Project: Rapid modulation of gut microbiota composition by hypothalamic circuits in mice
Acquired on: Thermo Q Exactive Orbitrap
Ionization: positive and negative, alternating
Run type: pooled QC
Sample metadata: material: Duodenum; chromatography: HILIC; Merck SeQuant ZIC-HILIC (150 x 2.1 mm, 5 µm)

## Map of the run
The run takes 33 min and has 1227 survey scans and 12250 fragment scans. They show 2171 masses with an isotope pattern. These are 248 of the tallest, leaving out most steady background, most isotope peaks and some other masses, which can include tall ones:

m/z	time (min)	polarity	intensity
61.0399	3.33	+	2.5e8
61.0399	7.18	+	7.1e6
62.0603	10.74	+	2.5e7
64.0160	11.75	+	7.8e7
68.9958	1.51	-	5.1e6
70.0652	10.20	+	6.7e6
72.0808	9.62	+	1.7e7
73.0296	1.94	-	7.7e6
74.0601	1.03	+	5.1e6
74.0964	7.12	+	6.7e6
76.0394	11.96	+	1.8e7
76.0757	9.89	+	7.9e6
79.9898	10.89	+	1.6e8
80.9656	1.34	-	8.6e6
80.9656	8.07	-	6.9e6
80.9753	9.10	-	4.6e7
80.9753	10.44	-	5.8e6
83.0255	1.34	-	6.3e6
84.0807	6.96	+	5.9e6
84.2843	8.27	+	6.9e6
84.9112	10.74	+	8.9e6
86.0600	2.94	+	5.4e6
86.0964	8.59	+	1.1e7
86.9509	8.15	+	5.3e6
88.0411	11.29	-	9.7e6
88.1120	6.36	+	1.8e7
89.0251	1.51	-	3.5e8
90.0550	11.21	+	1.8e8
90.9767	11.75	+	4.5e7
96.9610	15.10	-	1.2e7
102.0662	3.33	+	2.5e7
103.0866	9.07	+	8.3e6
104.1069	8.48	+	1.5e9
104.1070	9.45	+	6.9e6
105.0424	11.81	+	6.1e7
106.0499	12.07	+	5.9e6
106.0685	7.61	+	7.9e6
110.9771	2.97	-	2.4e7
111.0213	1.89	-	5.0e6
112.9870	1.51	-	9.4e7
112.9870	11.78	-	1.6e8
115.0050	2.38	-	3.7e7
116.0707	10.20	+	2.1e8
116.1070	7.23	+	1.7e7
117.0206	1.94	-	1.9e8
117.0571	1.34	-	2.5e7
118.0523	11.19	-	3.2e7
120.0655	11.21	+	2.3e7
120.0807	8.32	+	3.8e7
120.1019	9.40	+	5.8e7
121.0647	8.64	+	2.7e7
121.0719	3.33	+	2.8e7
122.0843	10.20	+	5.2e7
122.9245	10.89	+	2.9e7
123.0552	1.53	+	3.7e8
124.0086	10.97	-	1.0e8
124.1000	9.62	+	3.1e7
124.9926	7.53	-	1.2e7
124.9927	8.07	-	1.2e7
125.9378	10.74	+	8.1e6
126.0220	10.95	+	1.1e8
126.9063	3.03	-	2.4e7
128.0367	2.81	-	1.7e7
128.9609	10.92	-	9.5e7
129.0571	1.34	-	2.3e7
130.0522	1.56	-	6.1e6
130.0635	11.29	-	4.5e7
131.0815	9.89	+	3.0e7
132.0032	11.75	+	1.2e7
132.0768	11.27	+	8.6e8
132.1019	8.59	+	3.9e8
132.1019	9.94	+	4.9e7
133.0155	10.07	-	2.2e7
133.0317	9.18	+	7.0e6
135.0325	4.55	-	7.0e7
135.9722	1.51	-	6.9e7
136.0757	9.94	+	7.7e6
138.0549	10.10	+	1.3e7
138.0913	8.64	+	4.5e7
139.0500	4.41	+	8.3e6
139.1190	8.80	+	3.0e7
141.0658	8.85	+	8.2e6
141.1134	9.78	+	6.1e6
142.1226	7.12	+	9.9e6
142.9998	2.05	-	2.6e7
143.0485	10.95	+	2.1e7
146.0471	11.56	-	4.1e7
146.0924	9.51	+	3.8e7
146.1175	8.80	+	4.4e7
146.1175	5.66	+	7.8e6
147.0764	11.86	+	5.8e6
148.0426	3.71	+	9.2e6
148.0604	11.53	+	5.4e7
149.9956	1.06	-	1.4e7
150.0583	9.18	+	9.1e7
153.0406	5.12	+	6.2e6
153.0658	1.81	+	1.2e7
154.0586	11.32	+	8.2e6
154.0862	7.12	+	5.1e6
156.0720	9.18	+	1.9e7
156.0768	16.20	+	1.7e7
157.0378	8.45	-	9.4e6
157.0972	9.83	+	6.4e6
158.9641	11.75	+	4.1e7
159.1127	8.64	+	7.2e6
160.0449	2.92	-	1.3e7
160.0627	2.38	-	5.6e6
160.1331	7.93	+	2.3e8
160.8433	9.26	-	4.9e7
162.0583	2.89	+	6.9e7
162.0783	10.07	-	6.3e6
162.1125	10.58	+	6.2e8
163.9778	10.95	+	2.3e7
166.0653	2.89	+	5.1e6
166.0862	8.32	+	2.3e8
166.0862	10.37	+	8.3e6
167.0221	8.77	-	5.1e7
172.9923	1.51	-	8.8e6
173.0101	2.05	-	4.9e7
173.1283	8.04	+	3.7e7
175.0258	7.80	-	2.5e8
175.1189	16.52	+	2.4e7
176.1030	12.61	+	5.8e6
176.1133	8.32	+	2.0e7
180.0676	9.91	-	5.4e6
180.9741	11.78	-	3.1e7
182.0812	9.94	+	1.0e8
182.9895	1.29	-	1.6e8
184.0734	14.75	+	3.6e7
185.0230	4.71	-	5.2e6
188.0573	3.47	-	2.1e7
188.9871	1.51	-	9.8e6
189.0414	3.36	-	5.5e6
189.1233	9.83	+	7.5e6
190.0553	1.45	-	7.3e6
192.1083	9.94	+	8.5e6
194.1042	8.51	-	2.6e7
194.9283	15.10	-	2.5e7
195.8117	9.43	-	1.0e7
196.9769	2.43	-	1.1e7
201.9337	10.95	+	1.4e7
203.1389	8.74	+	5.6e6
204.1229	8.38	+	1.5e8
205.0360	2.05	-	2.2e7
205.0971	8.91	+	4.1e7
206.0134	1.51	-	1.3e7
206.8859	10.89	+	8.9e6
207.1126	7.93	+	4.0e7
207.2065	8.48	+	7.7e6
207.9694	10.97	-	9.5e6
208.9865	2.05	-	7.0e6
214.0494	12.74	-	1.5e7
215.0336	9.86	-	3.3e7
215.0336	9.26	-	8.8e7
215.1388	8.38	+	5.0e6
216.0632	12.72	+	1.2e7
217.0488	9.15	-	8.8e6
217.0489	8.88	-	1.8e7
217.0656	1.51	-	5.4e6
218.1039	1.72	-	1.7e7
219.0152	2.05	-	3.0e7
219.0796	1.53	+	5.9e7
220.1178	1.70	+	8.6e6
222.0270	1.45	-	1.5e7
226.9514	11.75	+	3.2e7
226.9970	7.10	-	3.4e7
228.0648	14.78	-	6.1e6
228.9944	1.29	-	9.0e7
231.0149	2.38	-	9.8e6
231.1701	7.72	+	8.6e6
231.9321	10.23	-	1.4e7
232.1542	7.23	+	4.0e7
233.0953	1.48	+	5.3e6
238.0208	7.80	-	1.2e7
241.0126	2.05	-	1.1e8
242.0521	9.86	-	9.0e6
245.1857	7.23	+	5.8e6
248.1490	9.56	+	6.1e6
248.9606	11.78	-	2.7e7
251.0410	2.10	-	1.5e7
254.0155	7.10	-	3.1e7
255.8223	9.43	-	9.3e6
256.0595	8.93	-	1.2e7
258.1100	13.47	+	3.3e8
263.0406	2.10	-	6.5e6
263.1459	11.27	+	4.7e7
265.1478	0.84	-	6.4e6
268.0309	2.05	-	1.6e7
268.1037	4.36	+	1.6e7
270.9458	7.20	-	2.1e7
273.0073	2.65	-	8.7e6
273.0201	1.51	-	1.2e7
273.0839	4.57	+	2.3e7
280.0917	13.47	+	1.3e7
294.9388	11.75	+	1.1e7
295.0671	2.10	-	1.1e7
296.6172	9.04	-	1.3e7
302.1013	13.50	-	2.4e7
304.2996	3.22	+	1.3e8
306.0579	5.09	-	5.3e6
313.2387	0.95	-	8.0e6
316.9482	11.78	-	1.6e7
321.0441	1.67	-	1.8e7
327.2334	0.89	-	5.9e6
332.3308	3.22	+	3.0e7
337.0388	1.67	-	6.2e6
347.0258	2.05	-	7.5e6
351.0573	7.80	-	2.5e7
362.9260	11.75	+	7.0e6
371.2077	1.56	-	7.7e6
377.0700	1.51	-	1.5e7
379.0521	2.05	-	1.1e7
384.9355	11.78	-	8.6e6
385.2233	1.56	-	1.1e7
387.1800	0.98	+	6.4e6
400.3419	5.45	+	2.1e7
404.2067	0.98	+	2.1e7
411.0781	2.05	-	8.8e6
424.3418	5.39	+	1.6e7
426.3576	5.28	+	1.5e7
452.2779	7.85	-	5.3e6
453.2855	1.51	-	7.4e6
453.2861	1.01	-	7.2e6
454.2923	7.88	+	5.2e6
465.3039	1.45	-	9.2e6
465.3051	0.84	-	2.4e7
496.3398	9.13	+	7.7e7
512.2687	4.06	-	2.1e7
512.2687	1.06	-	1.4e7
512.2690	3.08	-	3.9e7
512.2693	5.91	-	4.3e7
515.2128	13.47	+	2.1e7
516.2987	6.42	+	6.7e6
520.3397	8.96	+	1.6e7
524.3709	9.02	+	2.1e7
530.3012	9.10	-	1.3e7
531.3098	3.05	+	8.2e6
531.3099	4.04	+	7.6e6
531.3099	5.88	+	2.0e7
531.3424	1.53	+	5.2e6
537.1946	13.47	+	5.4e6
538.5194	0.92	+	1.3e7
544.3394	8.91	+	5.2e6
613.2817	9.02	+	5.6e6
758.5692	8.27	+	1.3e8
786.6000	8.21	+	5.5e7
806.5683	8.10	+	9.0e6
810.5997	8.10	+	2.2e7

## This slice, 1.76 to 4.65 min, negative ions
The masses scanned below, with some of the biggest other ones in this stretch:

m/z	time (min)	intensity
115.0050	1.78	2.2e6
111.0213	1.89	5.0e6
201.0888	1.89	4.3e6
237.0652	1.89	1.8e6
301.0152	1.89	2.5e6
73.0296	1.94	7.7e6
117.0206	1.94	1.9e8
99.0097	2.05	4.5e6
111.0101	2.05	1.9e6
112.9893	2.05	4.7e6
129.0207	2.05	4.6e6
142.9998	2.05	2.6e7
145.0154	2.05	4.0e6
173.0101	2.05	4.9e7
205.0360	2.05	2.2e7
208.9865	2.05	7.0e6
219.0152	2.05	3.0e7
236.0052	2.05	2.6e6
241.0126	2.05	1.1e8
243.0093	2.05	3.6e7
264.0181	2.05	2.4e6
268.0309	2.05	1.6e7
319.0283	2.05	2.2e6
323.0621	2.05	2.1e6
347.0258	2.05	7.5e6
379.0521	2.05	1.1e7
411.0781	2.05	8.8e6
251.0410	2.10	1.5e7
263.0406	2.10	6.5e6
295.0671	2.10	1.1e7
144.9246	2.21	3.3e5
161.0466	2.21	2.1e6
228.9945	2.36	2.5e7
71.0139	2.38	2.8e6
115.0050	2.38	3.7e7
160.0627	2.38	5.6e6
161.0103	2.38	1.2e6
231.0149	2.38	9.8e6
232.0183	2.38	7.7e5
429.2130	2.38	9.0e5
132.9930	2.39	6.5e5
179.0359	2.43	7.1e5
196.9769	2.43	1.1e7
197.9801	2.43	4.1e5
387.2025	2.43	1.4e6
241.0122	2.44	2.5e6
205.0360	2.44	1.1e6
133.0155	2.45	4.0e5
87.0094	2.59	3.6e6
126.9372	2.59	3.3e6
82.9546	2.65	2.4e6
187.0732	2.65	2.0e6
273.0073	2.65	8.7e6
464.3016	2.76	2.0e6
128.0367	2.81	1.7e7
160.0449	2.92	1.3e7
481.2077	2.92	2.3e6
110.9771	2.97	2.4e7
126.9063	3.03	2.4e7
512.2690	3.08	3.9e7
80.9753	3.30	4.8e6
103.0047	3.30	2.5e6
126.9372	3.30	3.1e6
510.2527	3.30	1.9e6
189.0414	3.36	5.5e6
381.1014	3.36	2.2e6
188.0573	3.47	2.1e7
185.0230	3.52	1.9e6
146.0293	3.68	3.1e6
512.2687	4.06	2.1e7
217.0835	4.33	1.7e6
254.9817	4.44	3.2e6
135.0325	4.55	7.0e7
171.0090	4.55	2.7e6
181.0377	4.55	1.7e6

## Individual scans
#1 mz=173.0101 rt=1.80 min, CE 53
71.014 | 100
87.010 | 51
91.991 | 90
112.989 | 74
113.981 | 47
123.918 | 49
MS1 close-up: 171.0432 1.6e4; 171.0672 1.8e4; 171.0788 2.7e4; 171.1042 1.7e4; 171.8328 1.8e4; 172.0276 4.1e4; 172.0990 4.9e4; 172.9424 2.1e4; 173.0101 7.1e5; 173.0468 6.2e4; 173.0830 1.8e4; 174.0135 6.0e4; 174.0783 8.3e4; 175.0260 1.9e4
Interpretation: Best ion formula, uncertain: C6H5O6-. Estimated probability 0.80.
Fragment ions: 71.014: C3H3O2- (loss of C3H2O4); 87.010: C3H3O3- (loss of C3H2O3)

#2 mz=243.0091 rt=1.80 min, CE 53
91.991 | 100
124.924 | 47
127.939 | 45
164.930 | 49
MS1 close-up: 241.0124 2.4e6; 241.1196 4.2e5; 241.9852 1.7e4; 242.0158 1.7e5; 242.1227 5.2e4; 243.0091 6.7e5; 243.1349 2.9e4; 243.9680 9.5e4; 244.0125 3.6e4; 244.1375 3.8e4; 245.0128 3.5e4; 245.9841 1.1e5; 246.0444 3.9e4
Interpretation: Reads as inorganic or metal-containing ion. Estimated probability 0.65.

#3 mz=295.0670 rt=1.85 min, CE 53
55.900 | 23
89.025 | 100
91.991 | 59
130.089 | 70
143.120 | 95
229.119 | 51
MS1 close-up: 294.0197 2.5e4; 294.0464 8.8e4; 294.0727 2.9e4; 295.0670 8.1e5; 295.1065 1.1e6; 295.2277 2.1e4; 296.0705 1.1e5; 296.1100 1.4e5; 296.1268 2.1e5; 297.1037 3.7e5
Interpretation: Best ion formula, uncertain: C10H15O10-. Some main peaks are unassigned, so the spectrum may be mixed. The spectrum may be mixed.

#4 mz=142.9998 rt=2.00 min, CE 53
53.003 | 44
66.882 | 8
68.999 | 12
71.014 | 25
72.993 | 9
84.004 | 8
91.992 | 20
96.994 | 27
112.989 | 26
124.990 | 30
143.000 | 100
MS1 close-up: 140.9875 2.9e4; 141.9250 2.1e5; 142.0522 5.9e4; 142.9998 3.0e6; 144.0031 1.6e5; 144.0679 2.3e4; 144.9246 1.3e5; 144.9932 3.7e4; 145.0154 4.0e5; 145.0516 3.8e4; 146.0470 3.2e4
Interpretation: Precursor loses H2O to 124.990, CH2O to 112.989, CH2O2 to 96.994, C2H2O3 to 68.999.

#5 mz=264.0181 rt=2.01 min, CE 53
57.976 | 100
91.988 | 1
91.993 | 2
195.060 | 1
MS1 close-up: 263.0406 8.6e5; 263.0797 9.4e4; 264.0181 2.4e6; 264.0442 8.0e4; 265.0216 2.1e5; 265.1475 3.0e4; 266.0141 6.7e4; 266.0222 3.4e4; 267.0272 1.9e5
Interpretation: Reads as inorganic or metal-containing ion. Estimated probability 0.80.

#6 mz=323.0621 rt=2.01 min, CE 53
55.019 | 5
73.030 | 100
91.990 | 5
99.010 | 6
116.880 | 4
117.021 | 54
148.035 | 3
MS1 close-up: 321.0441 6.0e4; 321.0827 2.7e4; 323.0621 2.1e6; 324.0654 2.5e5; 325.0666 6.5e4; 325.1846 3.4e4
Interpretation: Best ion formula, uncertain: C11H15O11-. Another ion of the same compound would help confirm this. Estimated probability 0.88.
Fragment ions: 55.019: C3H3O-; 73.030: C3H5O2-; 99.010: C4H3O3-

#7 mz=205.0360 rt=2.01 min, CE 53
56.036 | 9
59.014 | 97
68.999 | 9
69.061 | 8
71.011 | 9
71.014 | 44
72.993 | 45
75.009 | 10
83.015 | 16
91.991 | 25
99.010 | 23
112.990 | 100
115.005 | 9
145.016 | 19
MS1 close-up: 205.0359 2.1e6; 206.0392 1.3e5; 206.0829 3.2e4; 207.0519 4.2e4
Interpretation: Best ion formula, uncertain: C7H9O7-. Estimated probability 0.86.
Fragment ions: 59.014: C2H3O2- (loss of C5H6O5); 68.999: C3HO2- (loss of C4H8O5); 71.014: C3H3O2- (loss of C4H6O5); 72.993: C2HO3- (loss of C5H8O4); 75.009: C2H3O3- (loss of C5H6O4); 83.015: C4H3O2- (loss of C3H6O5); 99.010: C4H3O3- (loss of C3H6O4)

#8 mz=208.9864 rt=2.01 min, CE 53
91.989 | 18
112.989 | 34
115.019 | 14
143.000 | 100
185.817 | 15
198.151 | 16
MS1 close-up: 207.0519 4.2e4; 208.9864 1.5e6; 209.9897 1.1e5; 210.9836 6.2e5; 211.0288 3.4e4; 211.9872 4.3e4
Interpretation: This mass peaks at the same time as that of scan 1, and the two masses fit one molecule, C6H6O6, as [M-H]- there and [M+Cl]- here. So this ion is probably C6H6ClO6-.

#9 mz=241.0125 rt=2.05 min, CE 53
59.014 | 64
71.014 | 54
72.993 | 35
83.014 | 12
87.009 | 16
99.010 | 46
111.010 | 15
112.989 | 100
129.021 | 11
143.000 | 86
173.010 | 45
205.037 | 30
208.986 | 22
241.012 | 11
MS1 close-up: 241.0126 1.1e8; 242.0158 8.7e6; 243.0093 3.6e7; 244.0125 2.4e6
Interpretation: Comes out with scan 7, and the two masses fit one molecule, C7H10O7, as [M-H]- there and [M+Cl]- here. From this scan alone: Precursor loses CH4O to 208.986, HCl to 205.037.

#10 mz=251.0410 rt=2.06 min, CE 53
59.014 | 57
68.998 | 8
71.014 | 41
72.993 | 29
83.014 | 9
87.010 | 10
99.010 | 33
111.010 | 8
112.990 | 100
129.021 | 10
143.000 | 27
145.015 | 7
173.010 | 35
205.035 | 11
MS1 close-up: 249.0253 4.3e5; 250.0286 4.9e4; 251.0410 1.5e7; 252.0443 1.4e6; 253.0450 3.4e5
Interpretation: Best ion formula, uncertain: C8H11O9-. Estimated probability 0.89.
Fragment ions: 59.014: C2H3O2- (loss of C6H8O7); 68.998: C3HO2- (loss of C5H10O7); 71.014: C3H3O2- (loss of C5H8O7); 72.993: C2HO3- (loss of C6H10O6); 83.014: C4H3O2- (loss of C4H8O7); 87.010: C3H3O3- (loss of C5H8O6); 99.010: C4H3O3- (loss of C4H8O6); 173.010: C6H5O6- (loss of C2H6O3); 205.035: C7H9O7- (loss of CH2O2)

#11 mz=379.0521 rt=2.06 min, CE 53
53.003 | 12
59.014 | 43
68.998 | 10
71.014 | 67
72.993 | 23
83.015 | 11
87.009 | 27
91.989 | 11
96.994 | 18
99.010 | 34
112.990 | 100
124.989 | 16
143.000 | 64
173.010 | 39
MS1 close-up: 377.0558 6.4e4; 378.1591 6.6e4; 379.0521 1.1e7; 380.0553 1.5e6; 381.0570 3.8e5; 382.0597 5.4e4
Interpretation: Unassigned.

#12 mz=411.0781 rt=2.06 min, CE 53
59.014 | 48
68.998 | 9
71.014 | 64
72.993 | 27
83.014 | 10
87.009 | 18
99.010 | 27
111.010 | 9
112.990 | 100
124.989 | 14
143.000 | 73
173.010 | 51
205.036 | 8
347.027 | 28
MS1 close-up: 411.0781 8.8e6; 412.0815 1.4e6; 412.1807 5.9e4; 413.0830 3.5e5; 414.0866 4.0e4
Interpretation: Comes out with scan 7, and together they fit one molecule, C7H10O7, as [M-H]- there and [2M-H]- here. The ion is then C14H19O14-.
Fragment ions: 59.014: C2H3O2-; 68.998: C3HO2-; 71.014: C3H3O2-; 72.993: C2HO3-; 83.014: C4H3O2-; 87.009: C3H3O3-; 99.010: C4H3O3-; 173.010: C6H5O6-; 205.036: C7H9O7-; 347.027: C12H11O12-

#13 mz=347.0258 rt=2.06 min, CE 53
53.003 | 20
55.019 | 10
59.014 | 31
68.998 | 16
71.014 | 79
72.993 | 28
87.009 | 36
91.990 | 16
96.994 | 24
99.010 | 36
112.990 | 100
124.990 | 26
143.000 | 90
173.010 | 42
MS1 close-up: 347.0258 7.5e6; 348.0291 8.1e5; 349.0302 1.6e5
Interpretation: Best ion formula, uncertain: C12H11O12-. Estimated probability 0.66.
Fragment ions: 53.003: C3HO-; 55.019: C3H3O-; 59.014: C2H3O2-; 68.998: C3HO2-; 71.014: C3H3O2-; 72.993: C2HO3-; 87.009: C3H3O3-; 96.994: C4HO3-; 99.010: C4H3O3-; 173.010: C6H5O6- (loss of C6H6O6)

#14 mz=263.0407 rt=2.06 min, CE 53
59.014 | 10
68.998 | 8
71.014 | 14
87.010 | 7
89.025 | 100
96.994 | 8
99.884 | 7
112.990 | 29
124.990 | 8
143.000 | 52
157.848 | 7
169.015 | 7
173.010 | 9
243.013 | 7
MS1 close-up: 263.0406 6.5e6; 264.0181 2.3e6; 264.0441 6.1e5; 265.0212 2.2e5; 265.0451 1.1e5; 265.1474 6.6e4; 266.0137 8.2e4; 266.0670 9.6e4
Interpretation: No confident match or formula.

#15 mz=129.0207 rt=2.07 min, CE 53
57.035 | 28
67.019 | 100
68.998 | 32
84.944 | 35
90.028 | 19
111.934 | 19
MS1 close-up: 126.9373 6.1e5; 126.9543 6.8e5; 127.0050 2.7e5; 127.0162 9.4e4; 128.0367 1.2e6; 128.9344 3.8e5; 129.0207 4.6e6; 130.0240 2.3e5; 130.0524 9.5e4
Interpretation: Best ion formula, uncertain: C5H5O4-. Estimated probability 0.52.
Fragment ions: 57.035: C3H5O- (loss of C2O3); 67.019: C4H3O- (loss of CH2O3); 68.998: C3HO2- (loss of C2H4O2)

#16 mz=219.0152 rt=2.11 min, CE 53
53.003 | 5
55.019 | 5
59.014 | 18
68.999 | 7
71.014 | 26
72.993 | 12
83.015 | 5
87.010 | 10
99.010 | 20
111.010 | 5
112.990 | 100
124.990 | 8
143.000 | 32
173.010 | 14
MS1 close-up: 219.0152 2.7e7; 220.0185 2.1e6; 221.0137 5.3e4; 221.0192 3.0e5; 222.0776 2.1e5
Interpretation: This mass peaks at the same time as that of scan 1, and the two masses fit one molecule, C6H6O6, as [M-H]- there and [M+HCOO]- here. The ion is then C7H7O8-.

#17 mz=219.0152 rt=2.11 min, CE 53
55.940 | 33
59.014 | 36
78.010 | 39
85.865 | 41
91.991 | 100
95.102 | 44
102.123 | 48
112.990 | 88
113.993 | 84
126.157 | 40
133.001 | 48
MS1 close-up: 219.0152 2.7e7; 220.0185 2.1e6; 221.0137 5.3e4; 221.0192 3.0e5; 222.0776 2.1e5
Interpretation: This mass peaks at the same time as that of scan 1, and together they fit one molecule, C6H6O6, as [M-H]- there and [M+HCOO]- here. That would make the ion C7H7O8-.

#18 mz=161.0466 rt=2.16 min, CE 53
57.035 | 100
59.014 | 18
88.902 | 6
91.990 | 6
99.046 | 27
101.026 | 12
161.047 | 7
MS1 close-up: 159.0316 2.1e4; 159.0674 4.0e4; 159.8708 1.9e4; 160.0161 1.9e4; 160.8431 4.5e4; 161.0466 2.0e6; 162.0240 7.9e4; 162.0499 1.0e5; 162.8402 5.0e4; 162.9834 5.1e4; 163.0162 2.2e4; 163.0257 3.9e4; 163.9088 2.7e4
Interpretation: Ion formula C6H9O5-; adduct and structure open. Estimated probability 0.91.
Fragment ions: 57.035: C3H5O- (loss of C3H4O4); 59.014: C2H3O2- (loss of C4H6O3); 161.047: C6H9O5- (precursor)

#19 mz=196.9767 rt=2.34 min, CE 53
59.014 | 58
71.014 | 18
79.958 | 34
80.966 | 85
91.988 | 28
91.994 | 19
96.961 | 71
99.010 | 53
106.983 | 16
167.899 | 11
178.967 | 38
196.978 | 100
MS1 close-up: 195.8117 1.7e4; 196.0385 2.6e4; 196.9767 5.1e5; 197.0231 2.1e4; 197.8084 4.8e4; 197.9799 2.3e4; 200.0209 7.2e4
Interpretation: Precursor loses H2O to 178.967.

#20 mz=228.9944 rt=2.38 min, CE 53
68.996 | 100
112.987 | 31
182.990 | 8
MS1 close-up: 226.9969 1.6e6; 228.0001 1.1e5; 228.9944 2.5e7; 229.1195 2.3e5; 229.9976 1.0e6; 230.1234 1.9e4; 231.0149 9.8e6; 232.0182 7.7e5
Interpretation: Best ion formula, uncertain: C4H3F6O4-. Estimated probability 0.84.
Fragment ions: 68.996: CF3- (loss of C3H3F3O4); 182.990: C3HF6O2- (loss of CH2O2)

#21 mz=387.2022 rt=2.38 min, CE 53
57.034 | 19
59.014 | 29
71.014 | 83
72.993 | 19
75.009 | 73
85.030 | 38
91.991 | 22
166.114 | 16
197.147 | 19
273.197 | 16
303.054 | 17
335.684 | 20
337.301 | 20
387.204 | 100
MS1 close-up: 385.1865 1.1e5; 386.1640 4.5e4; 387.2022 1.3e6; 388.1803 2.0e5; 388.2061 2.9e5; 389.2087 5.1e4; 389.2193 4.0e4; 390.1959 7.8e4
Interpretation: Ion C19H31O8-, likely [M-H]- of C19H32O8; structure open. Estimated probability 0.86.
Fragment ions: 57.034: C3H5O-; 59.014: C2H3O2-; 71.014: C3H3O2-; 72.993: C2HO3-; 75.009: C2H3O3-; 85.030: C4H5O2-; 387.204: C19H31O8- (precursor)

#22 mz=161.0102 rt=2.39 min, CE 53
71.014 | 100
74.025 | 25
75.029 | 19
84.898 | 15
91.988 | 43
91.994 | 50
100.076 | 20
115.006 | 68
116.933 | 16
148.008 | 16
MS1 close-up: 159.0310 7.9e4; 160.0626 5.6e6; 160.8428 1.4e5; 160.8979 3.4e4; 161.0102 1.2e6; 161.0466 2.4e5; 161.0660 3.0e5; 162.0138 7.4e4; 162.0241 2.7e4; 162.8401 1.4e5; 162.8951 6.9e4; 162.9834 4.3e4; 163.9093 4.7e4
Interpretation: Precursor loses CH2O2 to 115.006.

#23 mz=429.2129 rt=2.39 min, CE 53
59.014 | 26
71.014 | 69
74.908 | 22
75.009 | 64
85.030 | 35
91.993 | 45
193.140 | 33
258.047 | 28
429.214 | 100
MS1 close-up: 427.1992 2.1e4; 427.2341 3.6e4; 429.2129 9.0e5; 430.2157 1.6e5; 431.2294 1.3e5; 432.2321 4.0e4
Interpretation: Best ion formula, uncertain: C21H33O9-. Estimated probability 0.78.
Fragment ions: 59.014: C2H3O2-; 71.014: C3H3O2-; 75.009: C2H3O3-; 85.030: C4H5O2-; 429.214: C21H33O9- (precursor)

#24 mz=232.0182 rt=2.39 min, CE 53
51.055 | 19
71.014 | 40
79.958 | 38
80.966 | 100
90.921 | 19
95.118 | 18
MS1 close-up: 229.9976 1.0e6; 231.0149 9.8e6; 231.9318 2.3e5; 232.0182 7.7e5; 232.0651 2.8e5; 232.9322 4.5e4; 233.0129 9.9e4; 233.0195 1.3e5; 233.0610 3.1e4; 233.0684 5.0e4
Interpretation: Reads as inorganic or metal-containing ion. Estimated probability 0.80.

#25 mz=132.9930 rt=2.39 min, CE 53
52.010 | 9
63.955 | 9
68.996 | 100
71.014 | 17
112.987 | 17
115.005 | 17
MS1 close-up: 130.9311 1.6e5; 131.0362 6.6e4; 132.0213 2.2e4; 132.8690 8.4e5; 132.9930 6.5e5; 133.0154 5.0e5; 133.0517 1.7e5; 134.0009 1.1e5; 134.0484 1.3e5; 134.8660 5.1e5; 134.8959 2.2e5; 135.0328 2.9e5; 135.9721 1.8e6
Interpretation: No annotation. The spectrum may be mixed.

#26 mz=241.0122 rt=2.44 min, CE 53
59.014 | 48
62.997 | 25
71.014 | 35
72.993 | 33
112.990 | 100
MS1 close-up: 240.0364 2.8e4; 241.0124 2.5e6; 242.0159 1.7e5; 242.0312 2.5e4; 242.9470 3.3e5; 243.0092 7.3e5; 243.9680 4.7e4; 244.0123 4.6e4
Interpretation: Best ion formula, uncertain: C7H10ClO7-. Another ion of the same compound would help confirm this. Some main peaks are unassigned, so the spectrum may be mixed.

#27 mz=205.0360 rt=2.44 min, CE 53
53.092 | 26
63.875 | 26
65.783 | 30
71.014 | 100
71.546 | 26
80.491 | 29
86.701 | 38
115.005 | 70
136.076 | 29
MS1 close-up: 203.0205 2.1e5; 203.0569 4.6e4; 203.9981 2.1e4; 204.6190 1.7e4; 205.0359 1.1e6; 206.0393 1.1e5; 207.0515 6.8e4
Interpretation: Ion C7H9O7-, likely [M-H]- of C7H10O7; structure open. Some main peaks are unassigned, so the spectrum may be mixed.

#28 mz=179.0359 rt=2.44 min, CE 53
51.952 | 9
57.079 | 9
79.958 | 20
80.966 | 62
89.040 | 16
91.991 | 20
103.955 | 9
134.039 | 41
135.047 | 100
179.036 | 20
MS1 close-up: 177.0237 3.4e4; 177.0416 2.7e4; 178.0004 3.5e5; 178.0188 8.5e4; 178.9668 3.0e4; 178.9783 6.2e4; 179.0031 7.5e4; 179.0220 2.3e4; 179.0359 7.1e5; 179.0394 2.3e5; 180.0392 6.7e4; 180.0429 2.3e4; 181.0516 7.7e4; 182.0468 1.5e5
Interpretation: Precursor loses CO2 to 135.047.

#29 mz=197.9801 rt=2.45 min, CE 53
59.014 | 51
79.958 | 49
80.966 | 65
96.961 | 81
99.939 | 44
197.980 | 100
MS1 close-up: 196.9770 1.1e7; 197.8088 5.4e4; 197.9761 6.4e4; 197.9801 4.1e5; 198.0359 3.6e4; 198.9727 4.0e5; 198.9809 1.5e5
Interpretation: Reads as inorganic or metal-containing ion. Estimated probability 0.65.

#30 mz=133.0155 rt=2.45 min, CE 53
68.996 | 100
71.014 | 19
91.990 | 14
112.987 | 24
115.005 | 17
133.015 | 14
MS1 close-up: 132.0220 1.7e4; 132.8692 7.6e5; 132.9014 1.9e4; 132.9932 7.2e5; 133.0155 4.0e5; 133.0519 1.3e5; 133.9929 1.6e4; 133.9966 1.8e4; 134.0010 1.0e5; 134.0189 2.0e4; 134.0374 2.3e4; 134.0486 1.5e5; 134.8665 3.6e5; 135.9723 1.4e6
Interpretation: No confident match or formula. The spectrum may be mixed.

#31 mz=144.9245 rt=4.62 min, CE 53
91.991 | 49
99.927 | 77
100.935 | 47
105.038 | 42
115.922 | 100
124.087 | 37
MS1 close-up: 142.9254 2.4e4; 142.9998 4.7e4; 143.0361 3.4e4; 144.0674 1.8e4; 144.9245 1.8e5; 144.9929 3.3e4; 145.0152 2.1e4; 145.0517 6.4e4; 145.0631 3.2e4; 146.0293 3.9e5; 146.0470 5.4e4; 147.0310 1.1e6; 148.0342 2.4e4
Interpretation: Reads as inorganic or metal-containing ion. Estimated probability 0.80.

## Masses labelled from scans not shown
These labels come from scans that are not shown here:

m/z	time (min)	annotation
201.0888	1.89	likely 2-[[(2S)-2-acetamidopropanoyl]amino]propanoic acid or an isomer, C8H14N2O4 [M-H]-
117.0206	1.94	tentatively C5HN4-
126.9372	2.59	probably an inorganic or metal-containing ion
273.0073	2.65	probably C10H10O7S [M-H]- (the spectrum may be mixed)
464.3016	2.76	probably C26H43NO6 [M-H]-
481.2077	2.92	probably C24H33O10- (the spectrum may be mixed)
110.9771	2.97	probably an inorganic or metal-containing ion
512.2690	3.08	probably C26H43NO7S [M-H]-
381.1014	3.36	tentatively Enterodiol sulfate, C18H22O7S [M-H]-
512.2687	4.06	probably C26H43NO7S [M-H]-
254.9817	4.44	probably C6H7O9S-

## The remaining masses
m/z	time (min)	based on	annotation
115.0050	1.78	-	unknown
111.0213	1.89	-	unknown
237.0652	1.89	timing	probably [M+Cl]- of the molecule that gives 201.0888 (C8H14N2O4)
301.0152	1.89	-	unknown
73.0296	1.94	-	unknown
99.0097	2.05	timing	probably an in-source fragment of the molecule that gives 205.0360 (tentatively C7H10O7)
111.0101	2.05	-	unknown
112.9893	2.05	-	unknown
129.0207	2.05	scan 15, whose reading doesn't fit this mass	unknown
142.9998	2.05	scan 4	unknown
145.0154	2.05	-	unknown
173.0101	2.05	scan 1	tentatively C6H5O6-, which with 219.0152, 208.9865 and 236.0052 fits [M-H]- of C6H6O6
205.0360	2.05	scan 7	tentatively C7H9O7-, which with 241.0126, 268.0309, 319.0283, 411.0781 and 99.0097 fits [M-H]- of C7H10O7
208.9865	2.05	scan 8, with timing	probably [M+Cl]- of the molecule that gives 173.0101 (tentatively C6H6O6)
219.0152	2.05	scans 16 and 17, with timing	probably [M+HCOO]- of the molecule that gives 173.0101 (tentatively C6H6O6)
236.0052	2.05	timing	probably [M+NO3]- of the molecule that gives 173.0101 (tentatively C6H6O6)
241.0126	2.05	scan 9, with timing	probably [M+Cl]- of the molecule that gives 205.0360 (tentatively C7H10O7)
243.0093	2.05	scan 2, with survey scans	probably an isotope peak of 241.0126
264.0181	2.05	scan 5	probably an inorganic or metal-containing ion
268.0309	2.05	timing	probably [M+NO3]- of the molecule that gives 205.0360 (tentatively C7H10O7)
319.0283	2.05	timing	probably [M+CF3COO]- of the molecule that gives 205.0360 (tentatively C7H10O7)
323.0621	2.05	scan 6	tentatively C11H15O11-
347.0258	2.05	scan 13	tentatively C12H11O12-
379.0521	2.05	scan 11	unknown
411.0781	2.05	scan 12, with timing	probably [2M-H]- of the molecule that gives 205.0360 (tentatively C7H10O7)
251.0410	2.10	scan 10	tentatively C8H11O9-
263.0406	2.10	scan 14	unknown
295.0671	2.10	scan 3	tentatively C10H15O10- (the spectrum may be mixed)
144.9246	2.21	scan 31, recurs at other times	probably an inorganic or metal-containing ion (perhaps background, or a peak's tail)
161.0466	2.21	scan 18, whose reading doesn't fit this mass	unknown
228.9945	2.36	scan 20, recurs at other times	tentatively C4H3F6O4- (perhaps background, or a peak's tail)
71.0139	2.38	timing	probably an in-source fragment of the molecule that gives 387.2025 (C19H32O8)
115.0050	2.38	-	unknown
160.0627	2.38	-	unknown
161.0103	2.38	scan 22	unknown
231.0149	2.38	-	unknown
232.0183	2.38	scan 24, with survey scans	probably an isotope peak of 231.0149
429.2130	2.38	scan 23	tentatively C21H33O9-
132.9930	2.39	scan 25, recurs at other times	unknown (perhaps background, or a peak's tail)
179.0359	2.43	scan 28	unknown
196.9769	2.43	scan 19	unknown
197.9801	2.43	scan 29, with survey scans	probably an isotope peak of 196.9769
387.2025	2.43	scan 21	probably C19H32O8 [M-H]-
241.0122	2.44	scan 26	tentatively C7H10ClO7- (the spectrum may be mixed)
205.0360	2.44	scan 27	probably C7H10O7 [M-H]- (the spectrum may be mixed)
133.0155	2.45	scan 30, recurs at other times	unknown (perhaps background, or a peak's tail)
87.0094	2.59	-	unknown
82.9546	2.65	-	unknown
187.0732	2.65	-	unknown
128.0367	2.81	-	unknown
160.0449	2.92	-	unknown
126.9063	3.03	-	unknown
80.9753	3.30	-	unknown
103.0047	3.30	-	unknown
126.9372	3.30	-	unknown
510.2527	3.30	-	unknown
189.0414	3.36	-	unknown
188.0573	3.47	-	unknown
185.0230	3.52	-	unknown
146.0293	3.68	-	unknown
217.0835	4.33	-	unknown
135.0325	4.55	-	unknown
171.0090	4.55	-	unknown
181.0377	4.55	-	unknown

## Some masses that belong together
- At 1.89 min, 2 masses probably come from one molecule, likely 2-[[(2S)-2-acetamidopropanoyl]amino]propanoic acid or an isomer (C8H14N2O4): 201.0888 [M-H]- and 237.0652 [M+Cl]-.
- At 2.05 min, 4 masses probably come from one molecule, C6H6O6: 173.0101 [M-H]-, 219.0152 [M+HCOO]-, 208.9865 [M+Cl]- and 236.0052 [M+NO3]-.
- At 2.05 min, 6 masses probably come from one molecule, C7H10O7: 205.0360 [M-H]-, 241.0126 [M+Cl]-, 268.0309 [M+NO3]-, 319.0283 [M+CF3COO]-, 411.0781 [2M-H]- and 99.0097 fragment.
- At 2.43 min, 2 masses probably come from one molecule, C19H32O8: 387.2025 [M-H]- and 71.0139 fragment.